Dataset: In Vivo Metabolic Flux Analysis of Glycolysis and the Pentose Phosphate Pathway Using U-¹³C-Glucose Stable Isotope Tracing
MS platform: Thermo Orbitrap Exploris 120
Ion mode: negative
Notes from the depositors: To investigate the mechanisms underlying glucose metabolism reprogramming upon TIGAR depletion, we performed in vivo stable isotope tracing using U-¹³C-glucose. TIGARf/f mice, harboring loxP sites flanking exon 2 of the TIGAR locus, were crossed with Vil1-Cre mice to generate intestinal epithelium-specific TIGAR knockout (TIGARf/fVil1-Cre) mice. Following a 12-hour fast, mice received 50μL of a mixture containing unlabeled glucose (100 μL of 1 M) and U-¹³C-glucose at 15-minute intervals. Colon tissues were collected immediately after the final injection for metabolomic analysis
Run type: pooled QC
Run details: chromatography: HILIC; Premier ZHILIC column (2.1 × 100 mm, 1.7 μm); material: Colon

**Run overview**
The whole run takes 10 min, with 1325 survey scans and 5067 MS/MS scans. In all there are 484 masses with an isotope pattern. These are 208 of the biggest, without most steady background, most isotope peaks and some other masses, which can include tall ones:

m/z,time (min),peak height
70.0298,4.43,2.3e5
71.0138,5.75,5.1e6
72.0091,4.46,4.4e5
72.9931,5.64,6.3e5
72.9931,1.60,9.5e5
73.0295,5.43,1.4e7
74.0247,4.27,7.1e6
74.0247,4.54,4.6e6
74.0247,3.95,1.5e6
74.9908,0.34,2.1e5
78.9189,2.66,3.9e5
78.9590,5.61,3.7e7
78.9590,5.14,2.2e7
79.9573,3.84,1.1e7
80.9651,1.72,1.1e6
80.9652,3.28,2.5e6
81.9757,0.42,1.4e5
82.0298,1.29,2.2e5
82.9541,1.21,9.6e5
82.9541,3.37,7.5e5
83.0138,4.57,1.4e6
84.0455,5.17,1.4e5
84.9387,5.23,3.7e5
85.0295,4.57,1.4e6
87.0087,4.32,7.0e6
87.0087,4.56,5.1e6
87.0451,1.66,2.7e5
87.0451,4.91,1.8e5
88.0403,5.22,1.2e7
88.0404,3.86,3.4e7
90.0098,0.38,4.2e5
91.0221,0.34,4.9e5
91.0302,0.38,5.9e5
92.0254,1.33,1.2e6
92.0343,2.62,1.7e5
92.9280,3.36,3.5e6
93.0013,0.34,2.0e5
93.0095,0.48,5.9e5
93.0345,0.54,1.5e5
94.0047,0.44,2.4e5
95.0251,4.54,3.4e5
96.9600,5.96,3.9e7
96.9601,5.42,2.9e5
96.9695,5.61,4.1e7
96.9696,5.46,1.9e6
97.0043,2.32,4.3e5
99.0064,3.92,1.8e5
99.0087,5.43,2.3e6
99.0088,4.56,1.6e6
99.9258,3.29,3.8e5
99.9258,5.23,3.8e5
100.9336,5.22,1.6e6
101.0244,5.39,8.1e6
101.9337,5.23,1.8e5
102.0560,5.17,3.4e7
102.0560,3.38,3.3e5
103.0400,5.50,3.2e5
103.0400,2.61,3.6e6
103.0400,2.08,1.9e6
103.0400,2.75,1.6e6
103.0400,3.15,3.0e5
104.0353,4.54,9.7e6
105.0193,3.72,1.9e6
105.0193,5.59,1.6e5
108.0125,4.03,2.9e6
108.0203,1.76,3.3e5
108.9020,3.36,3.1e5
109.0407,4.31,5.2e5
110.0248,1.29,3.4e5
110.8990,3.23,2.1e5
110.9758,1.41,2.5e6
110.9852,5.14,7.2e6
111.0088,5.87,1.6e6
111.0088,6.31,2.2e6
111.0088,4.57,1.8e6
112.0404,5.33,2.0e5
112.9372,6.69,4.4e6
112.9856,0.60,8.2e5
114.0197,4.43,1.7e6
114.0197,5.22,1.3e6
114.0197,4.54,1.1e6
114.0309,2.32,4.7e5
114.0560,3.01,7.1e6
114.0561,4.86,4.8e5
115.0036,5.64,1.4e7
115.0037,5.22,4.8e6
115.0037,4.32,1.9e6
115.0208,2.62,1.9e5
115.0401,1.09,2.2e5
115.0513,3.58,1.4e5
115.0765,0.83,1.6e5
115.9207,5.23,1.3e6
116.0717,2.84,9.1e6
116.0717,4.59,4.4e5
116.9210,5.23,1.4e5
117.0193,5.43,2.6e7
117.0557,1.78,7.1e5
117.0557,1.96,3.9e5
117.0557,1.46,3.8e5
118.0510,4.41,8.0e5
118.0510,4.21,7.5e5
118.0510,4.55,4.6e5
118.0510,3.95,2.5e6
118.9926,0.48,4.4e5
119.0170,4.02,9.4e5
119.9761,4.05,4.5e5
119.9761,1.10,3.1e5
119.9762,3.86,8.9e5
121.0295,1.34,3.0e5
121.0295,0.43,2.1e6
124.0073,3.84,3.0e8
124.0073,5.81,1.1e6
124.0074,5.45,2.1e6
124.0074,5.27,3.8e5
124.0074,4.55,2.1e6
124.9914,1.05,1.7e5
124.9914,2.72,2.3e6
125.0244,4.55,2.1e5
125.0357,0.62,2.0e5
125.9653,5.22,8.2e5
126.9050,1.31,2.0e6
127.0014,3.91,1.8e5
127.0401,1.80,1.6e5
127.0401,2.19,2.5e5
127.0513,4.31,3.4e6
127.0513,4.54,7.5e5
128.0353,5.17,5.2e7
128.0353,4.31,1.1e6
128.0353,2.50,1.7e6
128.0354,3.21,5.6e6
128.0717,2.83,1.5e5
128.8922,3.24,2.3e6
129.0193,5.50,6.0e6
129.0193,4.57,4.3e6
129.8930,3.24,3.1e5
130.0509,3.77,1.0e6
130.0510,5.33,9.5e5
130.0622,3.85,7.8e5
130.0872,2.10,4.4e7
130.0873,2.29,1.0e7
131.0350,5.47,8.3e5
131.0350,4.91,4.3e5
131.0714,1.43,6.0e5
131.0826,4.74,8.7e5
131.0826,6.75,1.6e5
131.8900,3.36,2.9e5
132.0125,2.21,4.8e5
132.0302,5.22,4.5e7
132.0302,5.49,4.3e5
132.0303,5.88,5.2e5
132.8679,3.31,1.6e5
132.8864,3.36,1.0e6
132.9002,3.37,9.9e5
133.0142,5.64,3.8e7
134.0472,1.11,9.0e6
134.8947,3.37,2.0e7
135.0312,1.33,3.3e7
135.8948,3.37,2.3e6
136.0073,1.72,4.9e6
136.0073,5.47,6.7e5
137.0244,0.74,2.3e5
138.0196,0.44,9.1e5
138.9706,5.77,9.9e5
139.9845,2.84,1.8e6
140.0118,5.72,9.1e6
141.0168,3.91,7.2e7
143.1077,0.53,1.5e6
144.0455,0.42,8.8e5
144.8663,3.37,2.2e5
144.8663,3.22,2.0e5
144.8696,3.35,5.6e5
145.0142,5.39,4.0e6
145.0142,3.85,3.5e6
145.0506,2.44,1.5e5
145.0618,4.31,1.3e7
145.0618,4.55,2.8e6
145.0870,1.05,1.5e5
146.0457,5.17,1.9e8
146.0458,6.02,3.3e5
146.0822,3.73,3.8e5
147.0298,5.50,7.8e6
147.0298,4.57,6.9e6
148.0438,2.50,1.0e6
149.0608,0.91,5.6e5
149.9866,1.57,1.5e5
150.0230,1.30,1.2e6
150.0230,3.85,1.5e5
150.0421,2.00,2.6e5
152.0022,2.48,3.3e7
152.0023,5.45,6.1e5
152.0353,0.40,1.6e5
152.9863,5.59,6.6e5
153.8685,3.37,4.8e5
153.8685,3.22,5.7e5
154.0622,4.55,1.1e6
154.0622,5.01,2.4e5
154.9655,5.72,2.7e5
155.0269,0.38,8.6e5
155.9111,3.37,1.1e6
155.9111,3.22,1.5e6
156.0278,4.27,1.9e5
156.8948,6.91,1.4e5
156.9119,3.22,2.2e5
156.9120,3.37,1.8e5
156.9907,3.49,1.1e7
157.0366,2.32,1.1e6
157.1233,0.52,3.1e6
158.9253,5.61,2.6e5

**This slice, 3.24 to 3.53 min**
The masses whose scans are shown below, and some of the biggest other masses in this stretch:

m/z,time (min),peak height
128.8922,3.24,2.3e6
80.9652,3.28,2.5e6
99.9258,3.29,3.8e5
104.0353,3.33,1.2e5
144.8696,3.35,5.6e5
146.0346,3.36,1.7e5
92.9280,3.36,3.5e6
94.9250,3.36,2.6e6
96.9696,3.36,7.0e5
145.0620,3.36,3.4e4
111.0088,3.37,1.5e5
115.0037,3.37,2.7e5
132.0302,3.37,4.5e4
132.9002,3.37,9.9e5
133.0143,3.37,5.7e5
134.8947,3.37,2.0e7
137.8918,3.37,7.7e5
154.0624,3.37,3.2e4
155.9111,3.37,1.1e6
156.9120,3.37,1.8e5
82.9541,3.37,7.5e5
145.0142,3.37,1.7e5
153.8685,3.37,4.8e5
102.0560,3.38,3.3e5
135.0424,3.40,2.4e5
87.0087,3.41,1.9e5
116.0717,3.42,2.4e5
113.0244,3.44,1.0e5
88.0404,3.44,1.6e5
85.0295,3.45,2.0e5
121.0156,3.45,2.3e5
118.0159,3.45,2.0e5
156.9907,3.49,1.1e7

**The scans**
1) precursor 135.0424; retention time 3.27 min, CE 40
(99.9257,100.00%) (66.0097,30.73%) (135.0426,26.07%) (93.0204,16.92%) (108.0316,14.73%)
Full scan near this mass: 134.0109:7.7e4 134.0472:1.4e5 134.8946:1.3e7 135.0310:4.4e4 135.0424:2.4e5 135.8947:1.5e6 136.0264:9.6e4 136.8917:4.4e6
Ion C4H3N6-, likely [M-H]- of C4H4N6; structure open. The spectrum may be mixed.

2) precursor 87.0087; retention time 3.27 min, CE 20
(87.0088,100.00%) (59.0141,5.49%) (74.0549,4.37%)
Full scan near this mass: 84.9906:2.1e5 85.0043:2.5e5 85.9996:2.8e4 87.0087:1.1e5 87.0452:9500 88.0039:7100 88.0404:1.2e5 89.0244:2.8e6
Losses from the precursor: CO to 59.0141. The ion is C3H3O3-. May be an in-source fragment. (p = 0.97)

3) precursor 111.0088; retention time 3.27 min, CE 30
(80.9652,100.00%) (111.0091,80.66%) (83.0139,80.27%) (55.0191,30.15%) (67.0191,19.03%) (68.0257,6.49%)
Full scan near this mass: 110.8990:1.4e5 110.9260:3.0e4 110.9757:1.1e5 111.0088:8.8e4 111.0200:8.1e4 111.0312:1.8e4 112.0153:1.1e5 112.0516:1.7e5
Losses from the precursor: CO to 83.0139. Assigned product ions: 83.0139 C4H3O2-, 67.0191 C4H3O-, 55.0191 C3H3O-. Ion C5H3O3-, likely [M-H]- of C5H4O3; structure open. (p = 0.98) The spectrum may be mixed.

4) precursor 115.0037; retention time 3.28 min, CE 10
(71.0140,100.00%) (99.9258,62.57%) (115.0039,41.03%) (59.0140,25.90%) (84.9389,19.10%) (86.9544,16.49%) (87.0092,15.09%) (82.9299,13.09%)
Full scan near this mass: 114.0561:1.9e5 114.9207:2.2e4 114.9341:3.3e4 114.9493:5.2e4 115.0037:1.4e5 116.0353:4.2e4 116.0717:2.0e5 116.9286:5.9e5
Losses from the precursor: CO to 87.0092, CO2 to 71.0140. Ion C4H3O4-, likely [M-H]- of C4H4O4; structure open. This scan alone may not settle the call. (p = 0.80).
Candidates for C4H4O4 [M-H]-, with the chance of each: Glycolide, O=C1COC(=O)CO1 (31%); 2,4-dihydroxyfuran-3-one, O=C1C(O)=COC1O (4%); something else (65%)

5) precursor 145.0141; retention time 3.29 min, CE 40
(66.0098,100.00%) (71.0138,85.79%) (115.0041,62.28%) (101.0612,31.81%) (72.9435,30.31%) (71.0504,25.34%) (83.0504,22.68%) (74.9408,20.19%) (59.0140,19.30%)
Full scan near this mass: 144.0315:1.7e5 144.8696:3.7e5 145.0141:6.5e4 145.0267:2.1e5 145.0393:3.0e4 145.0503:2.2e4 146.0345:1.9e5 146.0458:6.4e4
Losses from the precursor: CH2O to 115.0041, C2H2O3 to 71.0138. The ion is C5H5O5-. The spectrum may be mixed.

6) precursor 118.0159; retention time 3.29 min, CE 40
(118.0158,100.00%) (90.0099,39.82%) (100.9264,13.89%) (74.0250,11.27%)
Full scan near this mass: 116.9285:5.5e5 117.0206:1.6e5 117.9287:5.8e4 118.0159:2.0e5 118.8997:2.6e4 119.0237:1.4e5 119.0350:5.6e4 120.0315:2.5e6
The ion is C4N5-.

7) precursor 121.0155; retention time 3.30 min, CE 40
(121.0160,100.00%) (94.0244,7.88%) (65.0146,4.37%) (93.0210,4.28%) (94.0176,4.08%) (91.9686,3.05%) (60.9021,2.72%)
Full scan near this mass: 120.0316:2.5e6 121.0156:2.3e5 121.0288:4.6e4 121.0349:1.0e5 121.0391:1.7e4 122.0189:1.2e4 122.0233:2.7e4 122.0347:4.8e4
Losses from the precursor: CO to 93.0210. Ion formula probably C4HN4O-.

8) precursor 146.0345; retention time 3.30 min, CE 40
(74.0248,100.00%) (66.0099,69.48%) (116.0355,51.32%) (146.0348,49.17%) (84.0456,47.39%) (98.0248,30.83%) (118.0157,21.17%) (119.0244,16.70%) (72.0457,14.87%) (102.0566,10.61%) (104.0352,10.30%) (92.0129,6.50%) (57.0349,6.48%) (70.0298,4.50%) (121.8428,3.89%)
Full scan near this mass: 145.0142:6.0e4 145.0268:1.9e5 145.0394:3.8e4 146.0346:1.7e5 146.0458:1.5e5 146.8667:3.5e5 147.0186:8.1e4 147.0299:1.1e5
By mass alone: 116.0355 C4H6NO3-, 104.0352 C3H6NO3-, 98.0248 C4H4NO2-, 74.0248 C2H4NO2-, 72.0457 C3H6NO-. Often a marker: 74.0248 (glycinate); isomers are possible. The spectrum may be mixed.

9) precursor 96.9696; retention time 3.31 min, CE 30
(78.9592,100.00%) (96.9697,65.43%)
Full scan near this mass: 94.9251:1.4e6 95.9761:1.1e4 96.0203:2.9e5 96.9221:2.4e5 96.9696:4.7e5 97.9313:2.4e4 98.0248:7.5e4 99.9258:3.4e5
Likely inorganic or metal-containing ion. (p = 0.65)

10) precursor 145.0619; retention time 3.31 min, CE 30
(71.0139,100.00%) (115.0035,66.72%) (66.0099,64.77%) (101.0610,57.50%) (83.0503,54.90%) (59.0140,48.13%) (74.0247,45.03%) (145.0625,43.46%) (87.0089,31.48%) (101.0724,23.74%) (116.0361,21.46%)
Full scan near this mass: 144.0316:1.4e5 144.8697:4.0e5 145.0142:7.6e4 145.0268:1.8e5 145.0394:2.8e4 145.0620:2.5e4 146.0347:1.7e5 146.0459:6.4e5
Assigned product ions: 74.0247 C2H4NO2-, 71.0139 C3H3O2-, 59.0140 C2H3O2-. Ion C5H9N2O3-, likely [M-H]- of C5H10N2O3; structure open. (p = 0.97). Likely class: Carboxylic acids and derivatives.
Candidates for C5H10N2O3 [M-H]-, with the chance of each: Ala-gly, CC(N)C(=O)NCC(=O)O (18%); Glutamine, NC(=O)CCC(N)C(=O)O (8%); something else (74%)

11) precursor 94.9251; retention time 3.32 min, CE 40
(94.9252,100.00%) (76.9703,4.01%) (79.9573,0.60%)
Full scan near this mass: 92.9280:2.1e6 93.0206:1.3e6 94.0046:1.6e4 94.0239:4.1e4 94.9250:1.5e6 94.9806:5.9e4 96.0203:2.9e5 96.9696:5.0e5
Likely inorganic or metal-containing ion. (p = 0.80)

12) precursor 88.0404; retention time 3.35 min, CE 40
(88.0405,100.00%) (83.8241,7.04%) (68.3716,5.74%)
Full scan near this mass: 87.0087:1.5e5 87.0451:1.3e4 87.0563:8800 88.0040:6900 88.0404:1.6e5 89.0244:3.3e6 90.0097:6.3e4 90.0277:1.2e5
Ion formula probably C3H6NO2-. May be an in-source fragment.

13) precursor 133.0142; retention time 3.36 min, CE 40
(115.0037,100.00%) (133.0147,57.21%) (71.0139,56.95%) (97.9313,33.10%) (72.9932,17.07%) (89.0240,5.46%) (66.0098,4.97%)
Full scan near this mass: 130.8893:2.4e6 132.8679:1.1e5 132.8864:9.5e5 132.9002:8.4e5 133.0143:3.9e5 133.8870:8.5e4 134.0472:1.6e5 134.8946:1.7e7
Assigned ions: 115.0037 C4H3O4-, 72.9932 C2HO3-, 71.0139 C3H3O2-. The ion is C4H5O5-. (p = 1.00)

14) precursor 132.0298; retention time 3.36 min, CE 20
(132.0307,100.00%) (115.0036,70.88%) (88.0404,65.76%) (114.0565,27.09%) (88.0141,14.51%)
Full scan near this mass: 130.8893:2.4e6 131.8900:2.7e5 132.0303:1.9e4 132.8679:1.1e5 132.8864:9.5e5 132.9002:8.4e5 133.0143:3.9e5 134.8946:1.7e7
Losses from the precursor: NH3 to 115.0036, CO2 to 88.0404. Ion formula probably C4H6NO4-. (p = 0.83) The spectrum may be mixed.

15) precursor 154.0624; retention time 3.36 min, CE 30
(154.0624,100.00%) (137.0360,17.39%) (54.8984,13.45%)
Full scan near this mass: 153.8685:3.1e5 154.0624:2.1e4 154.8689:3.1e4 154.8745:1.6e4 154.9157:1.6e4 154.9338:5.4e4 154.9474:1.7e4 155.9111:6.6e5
Losses from the precursor: NH3 to 137.0360. Ion formula probably C6H8N3O2-. (p = 0.81) Likely class: Carboxylic acids and derivatives. This scan alone may not settle the call. The spectrum may be mixed.

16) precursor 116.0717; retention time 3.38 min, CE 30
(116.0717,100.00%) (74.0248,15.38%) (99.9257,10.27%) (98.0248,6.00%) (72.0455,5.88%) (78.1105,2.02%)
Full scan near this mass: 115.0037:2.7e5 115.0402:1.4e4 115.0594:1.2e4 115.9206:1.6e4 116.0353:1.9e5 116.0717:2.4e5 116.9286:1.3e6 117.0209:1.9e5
Losses from the precursor: C3H6 to 74.0248. Fragments: 74.0248 C2H4NO2-, 72.0455 C3H6NO-. Ion C5H10NO2-, likely [M-H]- of C5H11NO2; structure open. (p = 0.84).
Candidates for C5H11NO2 [M-H]-, with the chance of each: VALINE, CC(C)C(N)C(=O)O (21%); Norvaline, CCCC(N)C(=O)O (6%); 2-(propylamino)acetic acid, CCCNCC(=O)O (5%); 2-(propan-2-ylamino)acetic acid, CC(C)NCC(=O)O (5%); something else (63%)

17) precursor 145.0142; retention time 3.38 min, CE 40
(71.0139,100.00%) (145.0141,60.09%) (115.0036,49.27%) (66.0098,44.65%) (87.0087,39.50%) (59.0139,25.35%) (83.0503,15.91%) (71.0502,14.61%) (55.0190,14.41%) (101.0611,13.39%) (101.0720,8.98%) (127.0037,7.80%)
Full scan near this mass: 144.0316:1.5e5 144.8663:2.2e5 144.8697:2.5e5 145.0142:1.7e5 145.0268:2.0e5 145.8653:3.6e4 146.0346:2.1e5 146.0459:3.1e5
Assigned ions: 115.0036 C4H3O4-, 71.0139 C3H3O2-. The ion is C5H5O5-. (p = 1.00)

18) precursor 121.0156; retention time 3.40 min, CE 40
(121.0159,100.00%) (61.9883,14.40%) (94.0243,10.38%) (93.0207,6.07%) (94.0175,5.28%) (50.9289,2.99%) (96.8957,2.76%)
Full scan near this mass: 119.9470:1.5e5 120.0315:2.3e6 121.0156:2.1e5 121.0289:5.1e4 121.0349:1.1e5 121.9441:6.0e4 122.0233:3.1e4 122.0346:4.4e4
Losses from the precursor: CO to 93.0207. Ion formula probably C4HN4O-. This scan alone may not settle the call.

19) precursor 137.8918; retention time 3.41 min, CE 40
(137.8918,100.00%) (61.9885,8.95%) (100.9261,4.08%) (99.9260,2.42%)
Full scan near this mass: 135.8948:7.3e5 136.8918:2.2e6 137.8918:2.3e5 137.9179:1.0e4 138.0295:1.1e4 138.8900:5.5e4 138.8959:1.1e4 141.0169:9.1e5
Likely inorganic or metal-containing ion. This scan alone may not settle the call. (p = 0.78)

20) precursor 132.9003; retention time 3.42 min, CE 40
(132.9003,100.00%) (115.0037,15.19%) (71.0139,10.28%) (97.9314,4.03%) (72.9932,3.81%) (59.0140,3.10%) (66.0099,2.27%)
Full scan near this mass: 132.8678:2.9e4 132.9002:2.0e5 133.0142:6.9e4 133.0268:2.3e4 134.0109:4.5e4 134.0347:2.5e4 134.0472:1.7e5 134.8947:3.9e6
Unknown.

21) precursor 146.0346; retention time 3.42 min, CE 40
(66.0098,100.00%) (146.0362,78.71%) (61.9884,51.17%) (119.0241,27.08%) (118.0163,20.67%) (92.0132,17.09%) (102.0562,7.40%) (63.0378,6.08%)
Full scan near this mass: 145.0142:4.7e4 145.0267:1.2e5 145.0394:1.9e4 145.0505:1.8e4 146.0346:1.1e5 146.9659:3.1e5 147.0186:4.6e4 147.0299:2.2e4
Losses from the precursor: HCN to 119.0241.

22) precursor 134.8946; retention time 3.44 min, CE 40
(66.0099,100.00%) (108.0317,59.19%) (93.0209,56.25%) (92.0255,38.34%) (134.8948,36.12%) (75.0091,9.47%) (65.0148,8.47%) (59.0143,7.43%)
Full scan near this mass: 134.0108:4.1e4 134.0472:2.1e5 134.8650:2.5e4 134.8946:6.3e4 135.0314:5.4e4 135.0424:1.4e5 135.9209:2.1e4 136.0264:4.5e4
No confident match or formula. The spectrum may be mixed.

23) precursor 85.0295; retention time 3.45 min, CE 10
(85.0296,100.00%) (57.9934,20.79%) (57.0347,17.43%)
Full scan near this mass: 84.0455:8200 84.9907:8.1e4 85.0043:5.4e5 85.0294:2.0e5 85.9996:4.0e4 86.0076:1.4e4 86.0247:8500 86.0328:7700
Losses from the precursor: CO to 57.0347. Ion C4H5O2-, likely [M-H]- of C4H6O2; structure open. The spectrum may be mixed.

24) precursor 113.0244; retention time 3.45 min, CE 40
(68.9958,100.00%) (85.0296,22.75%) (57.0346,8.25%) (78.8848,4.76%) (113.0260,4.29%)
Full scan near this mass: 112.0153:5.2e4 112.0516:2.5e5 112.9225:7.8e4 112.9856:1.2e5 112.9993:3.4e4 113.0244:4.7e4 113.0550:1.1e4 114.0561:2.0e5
Ion C5H5O3-, likely [M-H]- of C5H6O3; structure open. Some main peaks are unassigned, so the spectrum may be mixed. The spectrum may be mixed.

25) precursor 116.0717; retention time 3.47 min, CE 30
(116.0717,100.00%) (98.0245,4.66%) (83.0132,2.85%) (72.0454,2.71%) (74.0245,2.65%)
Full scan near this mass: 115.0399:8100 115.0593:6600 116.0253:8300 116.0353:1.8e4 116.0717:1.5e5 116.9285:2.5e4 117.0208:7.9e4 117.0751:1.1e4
Losses from the precursor: C3H6 to 74.0245. Ion C5H10NO2-, likely [M-H]- of C5H11NO2; structure open.

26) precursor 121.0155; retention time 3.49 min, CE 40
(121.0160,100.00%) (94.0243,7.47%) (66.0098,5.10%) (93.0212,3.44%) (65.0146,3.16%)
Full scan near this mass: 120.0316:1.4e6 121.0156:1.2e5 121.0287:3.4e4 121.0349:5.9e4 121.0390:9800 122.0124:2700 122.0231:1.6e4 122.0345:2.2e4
Losses from the precursor: CO to 93.0212. Ion formula probably C4HN4O-. (p = 0.81)

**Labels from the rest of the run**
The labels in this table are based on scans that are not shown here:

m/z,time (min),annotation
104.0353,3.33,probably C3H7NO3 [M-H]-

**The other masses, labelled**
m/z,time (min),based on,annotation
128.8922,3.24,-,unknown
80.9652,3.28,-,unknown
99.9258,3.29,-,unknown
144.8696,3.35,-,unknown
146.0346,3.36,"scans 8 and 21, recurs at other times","unknown (perhaps background, or a peak's tail)"
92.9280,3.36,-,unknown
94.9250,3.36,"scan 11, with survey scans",probably an isotope peak of 92.9280
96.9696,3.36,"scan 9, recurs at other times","probably an inorganic or metal-containing ion (perhaps background, or a peak's tail)"
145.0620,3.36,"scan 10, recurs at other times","probably C5H10N2O3 [M-H]- (perhaps background, or a peak's tail)"
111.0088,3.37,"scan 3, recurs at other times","probably C5H4O3 [M-H]- (the spectrum may be mixed) (perhaps background, or a peak's tail)"
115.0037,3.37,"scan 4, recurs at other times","probably C4H4O4 [M-H]- (perhaps background, or a peak's tail)"
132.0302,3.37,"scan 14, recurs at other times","tentatively C4H6NO4- (the spectrum may be mixed) (perhaps background, or a peak's tail)"
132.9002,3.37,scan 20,unknown
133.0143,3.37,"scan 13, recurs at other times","C4H5O5- (perhaps background, or a peak's tail)"
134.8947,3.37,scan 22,unknown
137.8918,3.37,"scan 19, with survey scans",probably an isotope peak of 135.8948
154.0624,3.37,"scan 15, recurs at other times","tentatively C6H8N3O2- (the spectrum may be mixed) (perhaps background, or a peak's tail)"
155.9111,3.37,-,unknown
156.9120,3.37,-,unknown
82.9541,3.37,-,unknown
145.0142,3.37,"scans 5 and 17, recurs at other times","probably C5H5O5- (the spectrum may be mixed) (perhaps background, or a peak's tail)"
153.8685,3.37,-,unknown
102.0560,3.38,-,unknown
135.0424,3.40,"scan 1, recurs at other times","probably C4H4N6 [M-H]- (the spectrum may be mixed) (perhaps background, or a peak's tail)"
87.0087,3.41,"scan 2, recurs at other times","probably C3H3O3- (perhaps background, or a peak's tail)"
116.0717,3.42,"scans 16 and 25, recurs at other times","probably C5H11NO2 [M-H]- (perhaps background, or a peak's tail)"
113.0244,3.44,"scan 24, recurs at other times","probably C5H6O3 [M-H]- (the spectrum may be mixed) (perhaps background, or a peak's tail)"
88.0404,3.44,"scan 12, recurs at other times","tentatively C3H6NO2- (perhaps background, or a peak's tail)"
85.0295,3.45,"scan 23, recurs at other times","probably C4H6O2 [M-H]- (the spectrum may be mixed) (perhaps background, or a peak's tail)"
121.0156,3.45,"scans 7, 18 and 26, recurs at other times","tentatively C4HN4O- (perhaps background, or a peak's tail)"
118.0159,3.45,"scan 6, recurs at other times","probably C4N5- (perhaps background, or a peak's tail)"
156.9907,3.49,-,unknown